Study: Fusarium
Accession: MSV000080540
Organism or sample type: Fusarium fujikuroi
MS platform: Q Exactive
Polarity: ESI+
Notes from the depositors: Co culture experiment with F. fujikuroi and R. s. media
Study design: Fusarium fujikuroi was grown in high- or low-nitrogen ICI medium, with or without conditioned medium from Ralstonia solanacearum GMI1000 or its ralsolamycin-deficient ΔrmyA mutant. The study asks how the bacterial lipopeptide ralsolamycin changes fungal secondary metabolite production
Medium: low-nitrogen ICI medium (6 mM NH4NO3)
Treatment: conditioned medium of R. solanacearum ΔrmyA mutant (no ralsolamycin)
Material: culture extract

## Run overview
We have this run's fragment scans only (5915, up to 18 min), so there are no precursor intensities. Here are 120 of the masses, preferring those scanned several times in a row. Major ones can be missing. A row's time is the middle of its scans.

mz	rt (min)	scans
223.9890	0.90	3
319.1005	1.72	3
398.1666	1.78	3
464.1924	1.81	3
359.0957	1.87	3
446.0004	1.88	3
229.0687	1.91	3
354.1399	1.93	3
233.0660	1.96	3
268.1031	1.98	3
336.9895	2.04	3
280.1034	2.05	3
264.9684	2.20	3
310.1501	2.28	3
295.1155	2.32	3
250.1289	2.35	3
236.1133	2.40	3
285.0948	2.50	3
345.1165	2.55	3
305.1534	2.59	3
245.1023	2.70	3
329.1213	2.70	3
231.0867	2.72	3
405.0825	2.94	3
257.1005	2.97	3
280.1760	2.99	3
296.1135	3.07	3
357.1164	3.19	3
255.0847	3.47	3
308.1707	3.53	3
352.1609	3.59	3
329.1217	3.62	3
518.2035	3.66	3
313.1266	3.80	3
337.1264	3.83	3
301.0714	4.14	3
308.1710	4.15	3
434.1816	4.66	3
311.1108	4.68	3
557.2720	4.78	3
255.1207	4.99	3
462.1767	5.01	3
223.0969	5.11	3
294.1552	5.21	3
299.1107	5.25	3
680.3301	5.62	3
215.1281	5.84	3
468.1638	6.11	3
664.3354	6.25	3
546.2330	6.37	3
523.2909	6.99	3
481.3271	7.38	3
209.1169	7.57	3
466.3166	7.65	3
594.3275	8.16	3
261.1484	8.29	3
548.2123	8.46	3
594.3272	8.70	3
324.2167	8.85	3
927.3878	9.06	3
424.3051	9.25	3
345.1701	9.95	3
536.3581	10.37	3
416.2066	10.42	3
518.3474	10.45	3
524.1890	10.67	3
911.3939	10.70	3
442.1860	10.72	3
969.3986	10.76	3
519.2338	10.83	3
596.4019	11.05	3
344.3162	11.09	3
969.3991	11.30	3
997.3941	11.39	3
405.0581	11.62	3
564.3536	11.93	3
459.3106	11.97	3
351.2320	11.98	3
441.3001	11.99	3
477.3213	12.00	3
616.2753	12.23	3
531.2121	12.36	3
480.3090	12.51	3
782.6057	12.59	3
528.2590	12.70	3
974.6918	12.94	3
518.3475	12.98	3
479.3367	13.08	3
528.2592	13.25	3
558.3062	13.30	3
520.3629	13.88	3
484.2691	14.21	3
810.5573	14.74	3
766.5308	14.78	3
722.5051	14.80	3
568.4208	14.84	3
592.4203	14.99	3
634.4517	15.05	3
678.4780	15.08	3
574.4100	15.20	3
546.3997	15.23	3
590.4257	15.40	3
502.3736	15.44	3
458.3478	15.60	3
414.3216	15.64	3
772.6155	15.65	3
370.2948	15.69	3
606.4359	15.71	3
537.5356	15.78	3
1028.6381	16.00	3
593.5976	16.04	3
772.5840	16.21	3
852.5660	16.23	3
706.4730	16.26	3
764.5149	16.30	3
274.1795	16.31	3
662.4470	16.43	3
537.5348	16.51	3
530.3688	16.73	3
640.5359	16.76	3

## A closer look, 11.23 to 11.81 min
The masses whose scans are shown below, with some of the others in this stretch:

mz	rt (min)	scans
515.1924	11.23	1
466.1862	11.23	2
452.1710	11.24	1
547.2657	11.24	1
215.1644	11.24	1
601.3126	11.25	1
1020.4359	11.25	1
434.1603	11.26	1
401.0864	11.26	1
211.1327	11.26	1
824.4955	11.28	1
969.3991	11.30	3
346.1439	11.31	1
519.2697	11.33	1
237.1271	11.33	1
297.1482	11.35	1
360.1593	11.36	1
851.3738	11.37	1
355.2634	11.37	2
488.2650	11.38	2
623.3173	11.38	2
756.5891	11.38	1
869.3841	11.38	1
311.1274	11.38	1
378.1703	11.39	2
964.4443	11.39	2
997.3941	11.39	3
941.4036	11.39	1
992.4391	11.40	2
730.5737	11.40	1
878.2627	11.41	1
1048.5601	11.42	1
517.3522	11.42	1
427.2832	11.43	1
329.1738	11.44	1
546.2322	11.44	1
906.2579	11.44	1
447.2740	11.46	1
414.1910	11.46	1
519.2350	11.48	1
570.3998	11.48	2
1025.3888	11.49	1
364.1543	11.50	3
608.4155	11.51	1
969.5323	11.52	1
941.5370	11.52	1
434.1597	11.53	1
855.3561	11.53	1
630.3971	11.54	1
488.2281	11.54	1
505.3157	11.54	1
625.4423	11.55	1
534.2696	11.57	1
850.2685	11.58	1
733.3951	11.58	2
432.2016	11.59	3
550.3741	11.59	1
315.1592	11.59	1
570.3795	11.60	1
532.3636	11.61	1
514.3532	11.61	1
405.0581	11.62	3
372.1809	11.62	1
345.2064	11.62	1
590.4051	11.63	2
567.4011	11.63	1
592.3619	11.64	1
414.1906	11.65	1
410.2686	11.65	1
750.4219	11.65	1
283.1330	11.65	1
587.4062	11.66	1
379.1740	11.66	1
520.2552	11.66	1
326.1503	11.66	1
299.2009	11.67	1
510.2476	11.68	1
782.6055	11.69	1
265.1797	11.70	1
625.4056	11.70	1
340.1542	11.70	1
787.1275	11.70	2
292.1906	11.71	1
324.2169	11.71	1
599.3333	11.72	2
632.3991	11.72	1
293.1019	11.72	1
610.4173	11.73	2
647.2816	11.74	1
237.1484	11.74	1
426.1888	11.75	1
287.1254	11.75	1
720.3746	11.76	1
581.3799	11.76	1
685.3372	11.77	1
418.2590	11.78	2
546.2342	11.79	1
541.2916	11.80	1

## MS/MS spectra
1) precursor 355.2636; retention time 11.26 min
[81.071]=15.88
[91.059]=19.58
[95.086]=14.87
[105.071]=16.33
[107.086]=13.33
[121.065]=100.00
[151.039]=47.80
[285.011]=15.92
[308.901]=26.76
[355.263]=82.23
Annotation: C24H35O2+; most likely C24H38O4 as [M+H-2H2O]+. No structure assigned. (p = 0.72).
Ranked candidates for C24H38O4 [M+H-2H2O]+:
- Apocholic acid, CC(CCC(=O)O)C1CCC2=C3CCC4CC(O)CCC4(C)C3CC(O)C21C, p=21%
- CC(CCC(=O)O)C1CCC2C3C(O)CC4CCC=CC4(C)C3CC(O)C12C, p=12%
- none of these, p=67%
Fragment ions:
- 355.263 C24H35O2+ precursor
- 121.065 C8H9O+
- 107.086 C8H11+
- 105.071 C8H9+
- 95.086 C7H11+
- 81.071 C6H9+

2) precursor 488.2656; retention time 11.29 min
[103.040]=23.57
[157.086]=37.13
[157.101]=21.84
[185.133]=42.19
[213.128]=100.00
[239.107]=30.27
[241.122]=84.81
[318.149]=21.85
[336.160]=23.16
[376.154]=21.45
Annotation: Best ion formula, uncertain: C27H38NO7+. (p = 0.70).
Fragment ions:
- 376.154 C20H24O7+•
- 241.122 C16H17O2+
- 239.107 C16H15O2+
- 213.128 C15H17O+
- 185.133 C14H17+
- 157.101 C12H13+
- 157.086 C8H13O3+
- 103.040 C4H7O3+

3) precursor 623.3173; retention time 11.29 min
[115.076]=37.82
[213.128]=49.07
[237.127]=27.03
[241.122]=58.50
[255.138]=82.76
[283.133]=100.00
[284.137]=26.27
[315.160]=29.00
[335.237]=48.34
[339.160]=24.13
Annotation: Small ions: 115.076 C6H11O2+. Formula candidates: C31H47N2O11+, score 0.17. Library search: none.

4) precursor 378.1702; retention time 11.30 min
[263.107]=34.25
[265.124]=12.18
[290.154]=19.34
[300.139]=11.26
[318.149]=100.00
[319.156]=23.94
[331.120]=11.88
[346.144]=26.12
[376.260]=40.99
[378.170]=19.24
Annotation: Best ion formula, uncertain: C23H24NO4+. (p = 0.79).
Fragment ions:
- 378.170 C23H24NO4+ precursor
- 346.144 C22H20NO3+ (loss of CH4O)
- 331.120 C21H17NO3+•
- 318.149 C21H20NO2+ (loss of C2H4O2)
- 300.139 C21H18NO+ (loss of C2H6O3)
- 290.154 C20H20NO+ (loss of C3H4O3)
- 265.124 C18H17O2+ (loss of C5H7NO2)
- 263.107 C18H15O2+ (loss of C5H9NO2)

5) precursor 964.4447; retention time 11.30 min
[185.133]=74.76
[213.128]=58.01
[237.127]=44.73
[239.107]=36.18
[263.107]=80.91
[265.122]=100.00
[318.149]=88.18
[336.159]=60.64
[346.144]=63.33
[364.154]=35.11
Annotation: C50H66N3O16+; most likely C25H31NO8 as [2M+NH4]+. No structure assigned. Another ion of the same compound would help confirm this. (p = 0.79).
Fragment ions:
- 364.154 C22H22NO4+
- 346.144 C22H20NO3+
- 336.159 C21H22NO3+
- 318.149 C21H20NO2+
- 265.122 C18H17O2+
- 213.128 C15H17O+
- 185.133 C14H17+

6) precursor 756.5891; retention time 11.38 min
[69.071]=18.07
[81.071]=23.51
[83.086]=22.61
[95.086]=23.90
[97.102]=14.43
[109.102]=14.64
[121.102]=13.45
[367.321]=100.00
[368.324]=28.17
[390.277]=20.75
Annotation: C43H83NO7P+; most likely C43H82NO7P as [M+H]+. No structure assigned. (p = 0.98).
Fragment ions:
- 390.277 C20H41NO4P+
- 367.321 C23H43O3+
- 121.102 C9H13+
- 109.102 C8H13+
- 97.102 C7H13+
- 95.086 C7H11+
- 83.086 C6H11+
- 81.071 C6H9+
- 69.071 C5H9+

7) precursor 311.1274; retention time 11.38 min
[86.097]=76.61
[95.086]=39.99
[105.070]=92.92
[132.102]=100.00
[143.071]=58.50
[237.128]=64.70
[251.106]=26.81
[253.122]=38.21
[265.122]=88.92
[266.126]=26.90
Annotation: Losses from the precursor: CH2O2 to 265.122, C2H2O3 to 237.128. Small ions: 143.071 C7H11O3+, 132.102 C6H14NO2+, 105.070 C8H9+, 95.086 C7H11+, 86.097 C5H12N+. No confident formula. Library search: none.

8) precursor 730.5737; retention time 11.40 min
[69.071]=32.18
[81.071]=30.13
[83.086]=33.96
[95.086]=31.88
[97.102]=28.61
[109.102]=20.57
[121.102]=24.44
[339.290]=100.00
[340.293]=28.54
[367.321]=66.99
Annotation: Ion formula C41H81NO7P+; adduct and structure open. (p = 1.00).
Fragment ions:
- 367.321 C23H43O3+
- 339.290 C21H39O3+
- 121.102 C9H13+
- 109.102 C8H13+
- 97.102 C7H13+
- 95.086 C7H11+
- 83.086 C6H11+
- 81.071 C6H9+
- 69.071 C5H9+

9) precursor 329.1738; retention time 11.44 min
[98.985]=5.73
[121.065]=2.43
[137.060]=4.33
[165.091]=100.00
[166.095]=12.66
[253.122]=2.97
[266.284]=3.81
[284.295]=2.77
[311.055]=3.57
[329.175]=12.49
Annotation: Ion formula C20H25O4+; adduct and structure open. (p = 0.99).
Fragment ions:
- 329.175 C20H25O4+ precursor
- 165.091 C10H13O2+ (loss of C10H12O2)
- 137.060 C8H9O2+ (loss of C12H16O2)

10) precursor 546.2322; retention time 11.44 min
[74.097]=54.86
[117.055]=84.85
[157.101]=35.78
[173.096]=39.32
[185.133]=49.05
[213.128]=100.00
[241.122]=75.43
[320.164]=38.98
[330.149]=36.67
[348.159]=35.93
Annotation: C28H36NO10+; most likely C28H35NO10 as [M+H]+. No structure assigned. (p = 0.92).
Fragment ions:
- 348.159 C22H22NO3+ (loss of C6H14O7)
- 320.164 C18H24O5+•
- 241.122 C16H17O2+
- 213.128 C15H17O+
- 185.133 C14H17+
- 173.096 C12H13O+
- 157.101 C12H13+
- 117.055 C5H9O3+
- 74.097 C4H12N+

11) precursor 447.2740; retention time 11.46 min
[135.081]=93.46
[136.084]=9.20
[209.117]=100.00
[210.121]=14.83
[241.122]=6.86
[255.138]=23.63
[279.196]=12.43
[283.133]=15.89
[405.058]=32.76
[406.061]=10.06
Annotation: C26H39O6+; most likely C26H38O6 as [M+H]+. No structure assigned. (p = 0.98). Likely class: Benzene and substituted derivatives.
Fragment ions:
- 279.196 C17H27O3+ (loss of C9H12O3)
- 255.138 C17H19O2+ (loss of C9H20O4)
- 241.122 C16H17O2+
- 209.117 C12H17O3+
- 135.081 C9H11O+

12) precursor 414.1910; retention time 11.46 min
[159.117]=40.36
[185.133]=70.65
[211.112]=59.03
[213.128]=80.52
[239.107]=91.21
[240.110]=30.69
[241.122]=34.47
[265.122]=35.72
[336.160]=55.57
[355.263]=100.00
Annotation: C23H28NO6+; most likely C23H27NO6 as [M+H]+. No structure assigned. (p = 0.84).
Fragment ions:
- 336.160 C21H22NO3+ (loss of C2H6O3)
- 265.122 C18H17O2+ (loss of C5H11NO4)
- 241.122 C16H17O2+ (loss of C7H11NO4)
- 239.107 C16H15O2+ (loss of C7H13NO4)
- 213.128 C15H17O+
- 211.112 C15H15O+
- 185.133 C14H17+
- 159.117 C12H15+

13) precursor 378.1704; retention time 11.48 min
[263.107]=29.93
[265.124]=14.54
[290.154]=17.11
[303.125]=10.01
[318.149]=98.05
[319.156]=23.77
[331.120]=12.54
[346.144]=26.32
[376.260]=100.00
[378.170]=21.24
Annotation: Best ion formula, uncertain: C23H24NO4+. (p = 0.79).
Fragment ions:
- 378.170 C23H24NO4+ precursor
- 346.144 C22H20NO3+ (loss of CH4O)
- 331.120 C21H17NO3+•
- 318.149 C21H20NO2+ (loss of C2H4O2)
- 303.125 C20H17NO2+•
- 290.154 C20H20NO+ (loss of C3H4O3)
- 265.124 C18H17O2+ (loss of C5H7NO2)
- 263.107 C18H15O2+ (loss of C5H9NO2)

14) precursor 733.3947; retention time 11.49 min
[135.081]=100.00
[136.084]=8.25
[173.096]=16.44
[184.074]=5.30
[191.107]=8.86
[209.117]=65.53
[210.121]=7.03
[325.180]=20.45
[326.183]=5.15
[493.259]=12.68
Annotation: [M+H]+ of C43H56O10; a weak lead is CC(C)(c1ccc(OCC(O)CO)cc1)c1ccc(OCC(O)CCCC(O)COc2ccc(C(C)(C)c3ccc(OCC(O)CO)cc3)cc2)cc1 or something close to it. (p = 0.52).
Fragment ions:
- 493.259 C30H37O6+
- 325.180 C21H25O3+
- 209.117 C12H17O3+
- 191.107 C12H15O2+
- 173.096 C12H13O+
- 135.081 C9H11O+

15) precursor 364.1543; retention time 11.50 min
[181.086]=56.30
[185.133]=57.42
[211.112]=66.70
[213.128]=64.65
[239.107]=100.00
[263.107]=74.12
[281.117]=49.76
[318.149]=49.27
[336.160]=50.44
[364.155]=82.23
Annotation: Ion formula C22H22NO4+; adduct and structure open. (p = 0.98).
Fragment ions:
- 364.155 C22H22NO4+ precursor
- 336.160 C21H22NO3+ (loss of CO)
- 318.149 C21H20NO2+ (loss of CH2O2)
- 263.107 C18H15O2+ (loss of C4H7NO2)
- 239.107 C16H15O2+ (loss of C6H7NO2)
- 213.128 C15H17O+ (loss of C7H5NO3)
- 211.112 C15H15O+ (loss of C7H7NO3)
- 185.133 C14H17+ (loss of C8H5NO4)
- 181.086 C10H13O3+ (loss of C12H9NO)

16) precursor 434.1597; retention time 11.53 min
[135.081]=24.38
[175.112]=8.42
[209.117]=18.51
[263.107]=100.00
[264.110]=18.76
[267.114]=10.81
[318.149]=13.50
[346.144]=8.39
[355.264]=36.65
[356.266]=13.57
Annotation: Small ions: 135.081 C9H11O+. No confident formula. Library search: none.

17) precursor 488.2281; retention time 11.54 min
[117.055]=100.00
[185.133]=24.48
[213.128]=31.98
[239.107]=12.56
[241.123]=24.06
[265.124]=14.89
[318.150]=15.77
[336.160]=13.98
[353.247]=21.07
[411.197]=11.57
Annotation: C26H34NO8+; most likely C26H33NO8 as [M+H]+. No structure assigned. (p = 0.90).
Fragment ions:
- 353.247 C24H33O2+ (loss of C2HNO6)
- 336.160 C21H22NO3+ (loss of C5H12O5)
- 265.124 C18H17O2+
- 241.123 C16H17O2+
- 239.107 C16H15O2+
- 213.128 C15H17O+
- 185.133 C14H17+
- 117.055 C5H9O3+

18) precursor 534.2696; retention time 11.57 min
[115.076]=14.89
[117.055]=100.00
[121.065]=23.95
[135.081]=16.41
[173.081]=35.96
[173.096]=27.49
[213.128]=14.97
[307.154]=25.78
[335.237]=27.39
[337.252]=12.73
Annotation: Best ion formula, uncertain: C28H40NO9+. (p = 0.65).
Fragment ions:
- 335.237 C24H31O+ (loss of C4H9NO8)
- 307.154 C17H23O5+
- 213.128 C15H17O+
- 173.096 C12H13O+
- 173.081 C8H13O4+
- 135.081 C9H11O+
- 121.065 C8H9O+
- 117.055 C5H9O3+
- 115.076 C6H11O2+

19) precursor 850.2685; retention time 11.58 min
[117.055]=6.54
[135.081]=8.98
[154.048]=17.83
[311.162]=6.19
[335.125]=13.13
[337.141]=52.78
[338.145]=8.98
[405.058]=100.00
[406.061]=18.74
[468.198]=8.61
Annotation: Small ions: 135.081 C9H11O+, 117.055 C5H9O3+. No confident formula. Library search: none.

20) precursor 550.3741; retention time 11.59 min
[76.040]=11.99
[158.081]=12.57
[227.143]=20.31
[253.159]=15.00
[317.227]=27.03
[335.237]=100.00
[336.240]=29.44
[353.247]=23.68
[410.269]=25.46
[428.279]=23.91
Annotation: C31H52NO7+; most likely C31H51NO7 as [M+H]+. No structure assigned. Much of the strong signal is not assigned to this ion.

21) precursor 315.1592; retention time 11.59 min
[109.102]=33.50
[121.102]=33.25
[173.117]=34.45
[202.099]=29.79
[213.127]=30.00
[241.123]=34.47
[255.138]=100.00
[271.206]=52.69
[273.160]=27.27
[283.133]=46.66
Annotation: Ion formula C19H23O4+; adduct and structure open. (p = 1.00).
Fragment ions:
- 255.138 C17H19O2+ (loss of C2H4O2)
- 241.123 C16H17O2+ (loss of C3H6O2)
- 213.127 C15H17O+ (loss of C4H6O3)
- 202.099 C13H14O2+•
- 173.117 C9H17O3+ (loss of C10H6O)
- 121.102 C9H13+ (loss of C10H10O4)
- 109.102 C8H13+

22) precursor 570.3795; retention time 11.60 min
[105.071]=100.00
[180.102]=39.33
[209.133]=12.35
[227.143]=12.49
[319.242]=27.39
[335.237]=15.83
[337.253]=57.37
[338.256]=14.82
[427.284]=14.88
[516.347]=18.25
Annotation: [M+H]+ of C34H51NO6; a weak lead is COC(=O)C(Cc1ccccc1)NC(=O)CCC(C)C1CCC2C3C(O)CC4CC(O)CCC4(C)C3CC(O)C12C or something close to it. (p = 0.51).
Ranked candidates for C34H51NO6 [M+H]+:
- COC(=O)C(Cc1ccccc1)NC(=O)CCC(C)C1CCC2C3C(O)CC4CC(O)CCC4(C)C3CC(O)C12C, p=14%
- CC(CCC(=O)NCC(=O)OCCc1ccccc1)C1CCC2C3C(O)CC4CC(O)CCC4(C)C3CC(O)C12C (in silico), p=7%
- none of these, p=79%
Fragment ions:
- 516.347 C34H46NO3+ (loss of 3 H2O)
- 337.253 C24H33O+
- 335.237 C24H31O+
- 319.242 C24H31+
- 227.143 C16H19O+
- 209.133 C16H17+
- 180.102 C10H14NO2+
- 105.071 C8H9+

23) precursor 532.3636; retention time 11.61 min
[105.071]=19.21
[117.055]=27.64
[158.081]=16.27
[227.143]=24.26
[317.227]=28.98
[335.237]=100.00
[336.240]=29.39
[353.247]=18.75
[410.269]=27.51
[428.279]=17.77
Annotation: Elutes with scan 20, and together they fit one molecule, C31H51NO7, as [M+H]+ there and [M+H-H2O]+ here. So this ion is probably C31H50NO6+.
Fragment ions:
- 410.269 C23H38O6+•
- 353.247 C24H33O2+ (loss of C7H17NO4)
- 227.143 C16H19O+
- 158.081 C7H12NO3+
- 117.055 C5H9O3+
- 105.071 C8H9+

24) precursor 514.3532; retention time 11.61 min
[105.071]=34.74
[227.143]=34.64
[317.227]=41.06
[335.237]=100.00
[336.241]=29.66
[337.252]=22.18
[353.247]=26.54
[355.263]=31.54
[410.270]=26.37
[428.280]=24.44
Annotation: Comes out with scan 20, and the two masses fit one molecule, C31H51NO7, as [M+H]+ there and [M+H-2H2O]+ here. Going by this scan only: Small ions: 105.071 C8H9+. No confident formula. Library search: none.

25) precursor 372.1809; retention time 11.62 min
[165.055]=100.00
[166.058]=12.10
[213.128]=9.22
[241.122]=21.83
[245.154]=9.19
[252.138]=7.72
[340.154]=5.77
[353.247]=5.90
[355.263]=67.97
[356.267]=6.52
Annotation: Best ion formula, uncertain: C21H26NO5+. (p = 0.84).
Fragment ions:
- 340.154 C20H22NO4+ (loss of CH4O)
- 252.138 C17H18NO+ (loss of C4H8O4)
- 245.154 C16H21O2+ (loss of C5H5NO3)
- 241.122 C16H17O2+ (loss of C5H9NO3)
- 213.128 C15H17O+ (loss of C6H9NO4)
- 165.055 C9H9O3+

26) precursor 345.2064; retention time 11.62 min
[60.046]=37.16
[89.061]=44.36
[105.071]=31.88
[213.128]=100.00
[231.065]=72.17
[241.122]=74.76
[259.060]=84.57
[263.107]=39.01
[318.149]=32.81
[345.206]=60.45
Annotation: Best ion formula, uncertain: C21H29O4+. (p = 0.84).
Fragment ions:
- 345.206 C21H29O4+ precursor
- 241.122 C16H17O2+ (loss of C5H12O2)
- 231.065 C13H11O4+ (loss of C8H18)
- 213.128 C15H17O+ (loss of C6H12O3)
- 105.071 C8H9+

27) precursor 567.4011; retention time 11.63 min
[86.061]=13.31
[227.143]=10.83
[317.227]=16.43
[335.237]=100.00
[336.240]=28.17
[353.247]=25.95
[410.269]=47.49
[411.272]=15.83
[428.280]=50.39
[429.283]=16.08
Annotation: Appears at about the same time as scan 20, and together they fit one molecule, C31H51NO7, as [M+H]+ there and [M+NH4]+ here. The ion is then C31H55N2O7+.

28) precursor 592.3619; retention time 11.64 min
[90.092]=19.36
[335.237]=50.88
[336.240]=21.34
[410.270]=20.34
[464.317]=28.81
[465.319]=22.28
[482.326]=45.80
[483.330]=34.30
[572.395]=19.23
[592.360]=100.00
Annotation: Elutes with scan 22, and the two masses fit one molecule, C34H51NO6, as [M+H]+ there and [M+Na]+ here. That would make the ion C34H51NNaO6+.
Fragment ions:
- 592.360 C34H51NNaO6+ precursor
- 465.319 C25H46NaO6+ (loss of C9H5N)
- 90.092 C4H12NO+

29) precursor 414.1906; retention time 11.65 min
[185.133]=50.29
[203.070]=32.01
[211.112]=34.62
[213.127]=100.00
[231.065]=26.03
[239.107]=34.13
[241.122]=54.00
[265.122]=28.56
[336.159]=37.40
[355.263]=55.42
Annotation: C23H28NO6+; most likely C23H27NO6 as [M+H]+. No structure assigned. (p = 0.82).
Fragment ions:
- 336.159 C21H22NO3+ (loss of C2H6O3)
- 265.122 C18H17O2+ (loss of C5H11NO4)
- 241.122 C16H17O2+ (loss of C7H11NO4)
- 239.107 C16H15O2+ (loss of C7H13NO4)
- 231.065 C13H11O4+ (loss of C10H17NO2)
- 213.127 C15H17O+
- 211.112 C15H15O+
- 203.070 C12H11O3+
- 185.133 C14H17+

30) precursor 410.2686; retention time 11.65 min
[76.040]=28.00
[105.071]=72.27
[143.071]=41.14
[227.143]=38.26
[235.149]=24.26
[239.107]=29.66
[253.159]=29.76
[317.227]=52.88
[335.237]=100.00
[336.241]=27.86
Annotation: Losses from the precursor: C2H5NO2 to 335.237. Formula candidates: C26H36NO3+, score 0.81. If right, neutral C26H35NO3, [M+H]+. If C26H36NO3+: peaks explained: 335.237 C24H31O+, 317.227 C24H29+, 253.159 C18H21O+, 239.107 C16H15O2+, 235.149 C18H19+, 227.143 C16H19O+, 143.071 C7H11O3+, 105.071 C8H9+, 76.040 C2H6NO2+. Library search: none.

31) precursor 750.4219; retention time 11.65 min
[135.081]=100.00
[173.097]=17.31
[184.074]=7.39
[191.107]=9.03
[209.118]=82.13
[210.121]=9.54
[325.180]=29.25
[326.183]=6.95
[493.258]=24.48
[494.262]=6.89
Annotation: Comes out with scan 14, and together they fit one molecule, C43H56O10, as [M+H]+ there and [M+NH4]+ here. [M+NH4]+ of C43H56O10; a weak lead is CC(C)(c1ccc(OCC(O)CO)cc1)c1ccc(OCC(O)CCCC(O)COc2ccc(C(C)(C)c3ccc(OCC(O)CO)cc3)cc2)cc1 or something close to it. (p = 0.51).
Fragment ions:
- 493.258 C30H37O6+
- 325.180 C21H25O3+
- 209.118 C12H17O3+
- 191.107 C12H15O2+
- 173.097 C12H13O+
- 135.081 C9H11O+

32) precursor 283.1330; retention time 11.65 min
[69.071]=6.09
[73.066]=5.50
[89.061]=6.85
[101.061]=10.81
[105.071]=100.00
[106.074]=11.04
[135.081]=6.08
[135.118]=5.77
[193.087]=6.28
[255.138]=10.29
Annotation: Ion formula C18H19O3+; adduct and structure open. (p = 0.97).
Fragment ions:
- 255.138 C17H19O2+ (loss of CO)
- 193.087 C11H13O3+ (loss of C7H6)
- 135.118 C10H15+ (loss of C8H4O3)
- 135.081 C9H11O+ (loss of C9H8O2)
- 105.071 C8H9+ (loss of C10H10O3)
- 101.061 C5H9O2+ (loss of C13H10O)
- 73.066 C4H9O+
- 69.071 C5H9+

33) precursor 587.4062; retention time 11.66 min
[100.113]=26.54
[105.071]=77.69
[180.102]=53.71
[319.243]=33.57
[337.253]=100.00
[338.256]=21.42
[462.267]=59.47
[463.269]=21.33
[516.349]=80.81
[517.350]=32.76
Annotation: Comes out with scan 22, and the two masses fit one molecule, C34H51NO6, as [M+H]+ there and [M+NH4]+ here. So this ion is probably C34H55N2O6+.
Ranked candidates for C34H51NO6 [M+NH4]+:
- COC(=O)C(Cc1ccccc1)NC(=O)CCC(C)C1CCC2C3C(O)CC4CC(O)CCC4(C)C3CC(O)C12C, p=6%
- CC(CCC(=O)NCC(=O)OCCc1ccccc1)C1CCC2C3C(O)CC4CC(O)CCC4(C)C3CC(O)C12C (in silico), p=5%
- none of these, p=89%
Fragment ions:
- 516.349 C34H46NO3+
- 337.253 C24H33O+
- 319.243 C24H31+
- 180.102 C10H14NO2+
- 105.071 C8H9+
- 100.113 C6H14N+

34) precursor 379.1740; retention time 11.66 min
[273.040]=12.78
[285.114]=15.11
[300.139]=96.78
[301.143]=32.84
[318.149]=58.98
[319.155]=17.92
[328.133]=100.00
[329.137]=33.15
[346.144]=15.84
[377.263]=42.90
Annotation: No confident formula. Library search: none.

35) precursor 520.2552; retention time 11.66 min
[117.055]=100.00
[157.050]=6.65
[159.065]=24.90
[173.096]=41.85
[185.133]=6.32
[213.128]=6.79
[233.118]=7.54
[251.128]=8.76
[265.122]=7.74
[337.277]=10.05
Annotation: Small ions: 117.055 C5H9O3+. Formula candidates: C27H38NO9+, score 0.18. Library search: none.

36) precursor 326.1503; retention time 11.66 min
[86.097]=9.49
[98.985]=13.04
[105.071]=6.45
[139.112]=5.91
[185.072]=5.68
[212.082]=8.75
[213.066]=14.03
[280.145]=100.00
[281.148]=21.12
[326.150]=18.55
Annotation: C18H20N3O3+; most likely C18H19N3O3 as [M+H]+. No structure assigned. (p = 0.99).
Ranked candidates for C18H19N3O3 [M+H]+:
- CCC(C)C(NC(=O)c1cc2c(cn1)[nH]c1ccccc12)C(=O)O, p=14%
- none of these, p=86%
Fragment ions:
- 326.150 C18H20N3O3+ precursor
- 280.145 C17H18N3O+ (loss of CH2O2)
- 213.066 C12H9N2O2+ (loss of C6H11NO)
- 212.082 C12H10N3O+ (loss of C6H10O2)
- 185.072 C11H9N2O+ (loss of C7H11NO2)
- 139.112 C9H15O+ (loss of C9H5N3O2)
- 105.071 C8H9+
- 86.097 C5H12N+

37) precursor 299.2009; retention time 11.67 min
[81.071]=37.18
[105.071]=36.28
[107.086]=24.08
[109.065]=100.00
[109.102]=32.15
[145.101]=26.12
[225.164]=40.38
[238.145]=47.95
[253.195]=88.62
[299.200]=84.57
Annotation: Small ions: 145.101 C11H13+, 109.102 C8H13+, 109.065 C7H9O+, 107.086 C8H11+, 105.071 C8H9+, 81.071 C6H9+. No confident formula. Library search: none.

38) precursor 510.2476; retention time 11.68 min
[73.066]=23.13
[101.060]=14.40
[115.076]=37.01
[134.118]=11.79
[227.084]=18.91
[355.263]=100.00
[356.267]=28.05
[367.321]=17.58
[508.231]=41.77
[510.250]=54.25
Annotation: Small ions: 134.118 C6H16NO2+, 115.076 C6H11O2+, 101.060 C5H9O2+. No confident formula. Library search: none.

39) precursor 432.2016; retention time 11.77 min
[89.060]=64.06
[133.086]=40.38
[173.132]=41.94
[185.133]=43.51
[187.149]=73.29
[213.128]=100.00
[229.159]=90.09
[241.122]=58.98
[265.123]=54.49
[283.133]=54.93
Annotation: Best ion formula, uncertain: C23H30NO7+. (p = 0.65).
Fragment ions:
- 283.133 C18H19O3+ (loss of C5H11NO4)
- 265.123 C18H17O2+ (loss of C5H13NO5)
- 229.159 C16H21O+
- 213.128 C15H17O+
- 187.149 C14H19+
- 185.133 C14H17+
- 173.132 C13H17+
- 133.086 C6H13O3+
- 89.060 C4H9O2+

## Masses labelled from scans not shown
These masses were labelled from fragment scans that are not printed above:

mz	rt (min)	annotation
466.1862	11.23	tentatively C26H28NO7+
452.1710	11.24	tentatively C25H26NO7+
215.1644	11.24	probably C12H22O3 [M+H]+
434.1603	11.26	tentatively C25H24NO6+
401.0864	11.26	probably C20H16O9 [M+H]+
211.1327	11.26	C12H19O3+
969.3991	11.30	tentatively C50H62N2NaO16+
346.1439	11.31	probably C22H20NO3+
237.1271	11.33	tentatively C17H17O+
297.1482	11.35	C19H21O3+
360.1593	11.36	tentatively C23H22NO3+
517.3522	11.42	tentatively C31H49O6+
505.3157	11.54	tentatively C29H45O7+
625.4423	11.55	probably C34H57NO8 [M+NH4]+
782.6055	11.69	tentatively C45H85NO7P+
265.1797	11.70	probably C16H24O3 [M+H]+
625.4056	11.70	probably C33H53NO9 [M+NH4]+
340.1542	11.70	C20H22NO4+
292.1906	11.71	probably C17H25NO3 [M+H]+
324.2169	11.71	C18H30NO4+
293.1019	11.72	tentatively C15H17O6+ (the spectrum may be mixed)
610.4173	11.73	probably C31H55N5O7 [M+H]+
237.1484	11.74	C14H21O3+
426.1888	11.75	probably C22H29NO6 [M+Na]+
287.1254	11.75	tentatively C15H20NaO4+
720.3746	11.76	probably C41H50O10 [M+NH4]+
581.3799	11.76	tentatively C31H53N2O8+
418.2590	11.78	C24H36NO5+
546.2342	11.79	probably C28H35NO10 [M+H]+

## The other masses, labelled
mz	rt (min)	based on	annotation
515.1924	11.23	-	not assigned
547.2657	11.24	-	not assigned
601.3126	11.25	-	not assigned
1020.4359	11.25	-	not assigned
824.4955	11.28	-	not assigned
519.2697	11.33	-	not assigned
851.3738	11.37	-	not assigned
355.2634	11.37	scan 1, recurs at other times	probably C24H38O4 [M+H-2H2O]+ (perhaps background, or a peak's tail)
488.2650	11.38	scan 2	tentatively C27H38NO7+
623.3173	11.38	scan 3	not assigned
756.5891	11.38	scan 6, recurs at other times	probably C43H82NO7P [M+H]+ (perhaps background, or a peak's tail)
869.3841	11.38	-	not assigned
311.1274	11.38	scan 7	not assigned
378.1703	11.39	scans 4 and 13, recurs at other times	tentatively C23H24NO4+ (perhaps background, or a peak's tail)
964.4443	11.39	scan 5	probably C25H31NO8 [2M+NH4]+
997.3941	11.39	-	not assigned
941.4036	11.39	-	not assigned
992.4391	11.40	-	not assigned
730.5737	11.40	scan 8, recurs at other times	C41H81NO7P+ (perhaps background, or a peak's tail)
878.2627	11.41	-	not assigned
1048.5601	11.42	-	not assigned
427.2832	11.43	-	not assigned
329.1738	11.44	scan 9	C20H25O4+
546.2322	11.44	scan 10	probably C28H35NO10 [M+H]+
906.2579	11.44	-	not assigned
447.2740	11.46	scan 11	probably C26H38O6 [M+H]+
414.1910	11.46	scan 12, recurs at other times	probably C23H27NO6 [M+H]+ (perhaps background, or a peak's tail)
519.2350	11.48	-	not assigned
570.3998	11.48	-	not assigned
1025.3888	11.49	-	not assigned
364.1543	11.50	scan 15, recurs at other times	C22H22NO4+ (perhaps background, or a peak's tail)
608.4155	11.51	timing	probably [M+H]+ of the molecule that gives 625.4423 (C34H57NO8)
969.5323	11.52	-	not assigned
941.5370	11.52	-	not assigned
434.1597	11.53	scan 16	not assigned
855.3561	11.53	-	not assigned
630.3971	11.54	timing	probably [M+Na]+ of the molecule that gives 625.4423 (C34H57NO8)
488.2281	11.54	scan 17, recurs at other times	probably C26H33NO8 [M+H]+ (perhaps background, or a peak's tail)
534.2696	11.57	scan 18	tentatively C28H40NO9+
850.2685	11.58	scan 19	not assigned
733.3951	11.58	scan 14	tentatively CC(C)(c1ccc(OCC(O)CO)cc1)c1ccc(OCC(O)CCCC(O)COc2ccc(C(C)(C)c3ccc(OCC(O)CO)cc3)cc2)cc1 or an isomer, C43H56O10 [M+H]+
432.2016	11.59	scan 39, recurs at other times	tentatively C23H30NO7+ (perhaps background, or a peak's tail)
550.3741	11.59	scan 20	probably C31H51NO7 [M+H]+ (the spectrum may be mixed)
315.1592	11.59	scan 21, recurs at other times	C19H23O4+ (perhaps background, or a peak's tail)
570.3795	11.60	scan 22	tentatively COC(=O)C(Cc1ccccc1)NC(=O)CCC(C)C1CCC2C3C(O)CC4CC(O)CCC4(C)C3CC(O)C12C or an isomer, C34H51NO6 [M+H]+
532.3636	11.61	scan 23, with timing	probably [M+H-H2O]+ of the molecule that gives 550.3741 (C31H51NO7)
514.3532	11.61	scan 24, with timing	probably [M+H-2H2O]+ of the molecule that gives 550.3741 (C31H51NO7)
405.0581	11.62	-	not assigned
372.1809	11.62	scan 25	tentatively C21H26NO5+
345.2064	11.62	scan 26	tentatively C21H29O4+
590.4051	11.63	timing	probably [M+H-H2O]+ of the molecule that gives 625.4423 (C34H57NO8)
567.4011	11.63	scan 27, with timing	probably [M+NH4]+ of the molecule that gives 550.3741 (C31H51NO7)
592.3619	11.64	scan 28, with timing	probably [M+Na]+ of the molecule that gives 570.3795 (C34H51NO6)
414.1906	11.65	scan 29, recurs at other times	probably C23H27NO6 [M+H]+ (perhaps background, or a peak's tail)
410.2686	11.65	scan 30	not assigned
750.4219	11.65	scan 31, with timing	probably [M+NH4]+ of the molecule that gives 733.3951 (C43H56O10)
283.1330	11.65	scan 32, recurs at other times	C18H19O3+ (perhaps background, or a peak's tail)
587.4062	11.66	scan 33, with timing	probably [M+NH4]+ of the molecule that gives 570.3795 (C34H51NO6)
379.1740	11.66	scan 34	not assigned
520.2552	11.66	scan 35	not assigned
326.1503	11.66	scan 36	probably C18H19N3O3 [M+H]+
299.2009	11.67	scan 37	not assigned
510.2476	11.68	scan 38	not assigned
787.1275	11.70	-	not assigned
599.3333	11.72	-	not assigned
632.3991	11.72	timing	probably [M+Na]+ of the molecule that gives 610.4173 (C31H55N5O7)
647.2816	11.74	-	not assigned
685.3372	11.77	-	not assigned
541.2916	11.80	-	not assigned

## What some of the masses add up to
- At 11.55 min, 4 masses probably come from one molecule, C34H57NO8: 625.4423 [M+NH4]+, 608.4155 [M+H]+, 630.3971 [M+Na]+ and 590.4051 [M+H-H2O]+.
- At 11.58 min, 2 masses probably come from one molecule, tentatively CC(C)(c1ccc(OCC(O)CO)cc1)c1ccc(OCC(O)CCCC(O)COc2ccc(C(C)(C)c3ccc(OCC(O)CO)cc3)cc2)cc1 or an isomer (C43H56O10): 733.3951 [M+H]+ and 750.4219 [M+NH4]+.
- At 11.59 min, 4 masses probably come from one molecule, C31H51NO7: 550.3741 [M+H]+, 567.4011 [M+NH4]+, 532.3636 [M+H-H2O]+ and 514.3532 [M+H-2H2O]+.
- At 11.60 min, 3 masses probably come from one molecule, tentatively COC(=O)C(Cc1ccccc1)NC(=O)CCC(C)C1CCC2C3C(O)CC4CC(O)CCC4(C)C3CC(O)C12C or an isomer (C34H51NO6): 570.3795 [M+H]+, 592.3619 [M+Na]+ and 587.4062 [M+NH4]+.
- At 11.73 min, 2 masses probably come from one molecule, C31H55N5O7: 610.4173 [M+H]+ and 632.3991 [M+Na]+.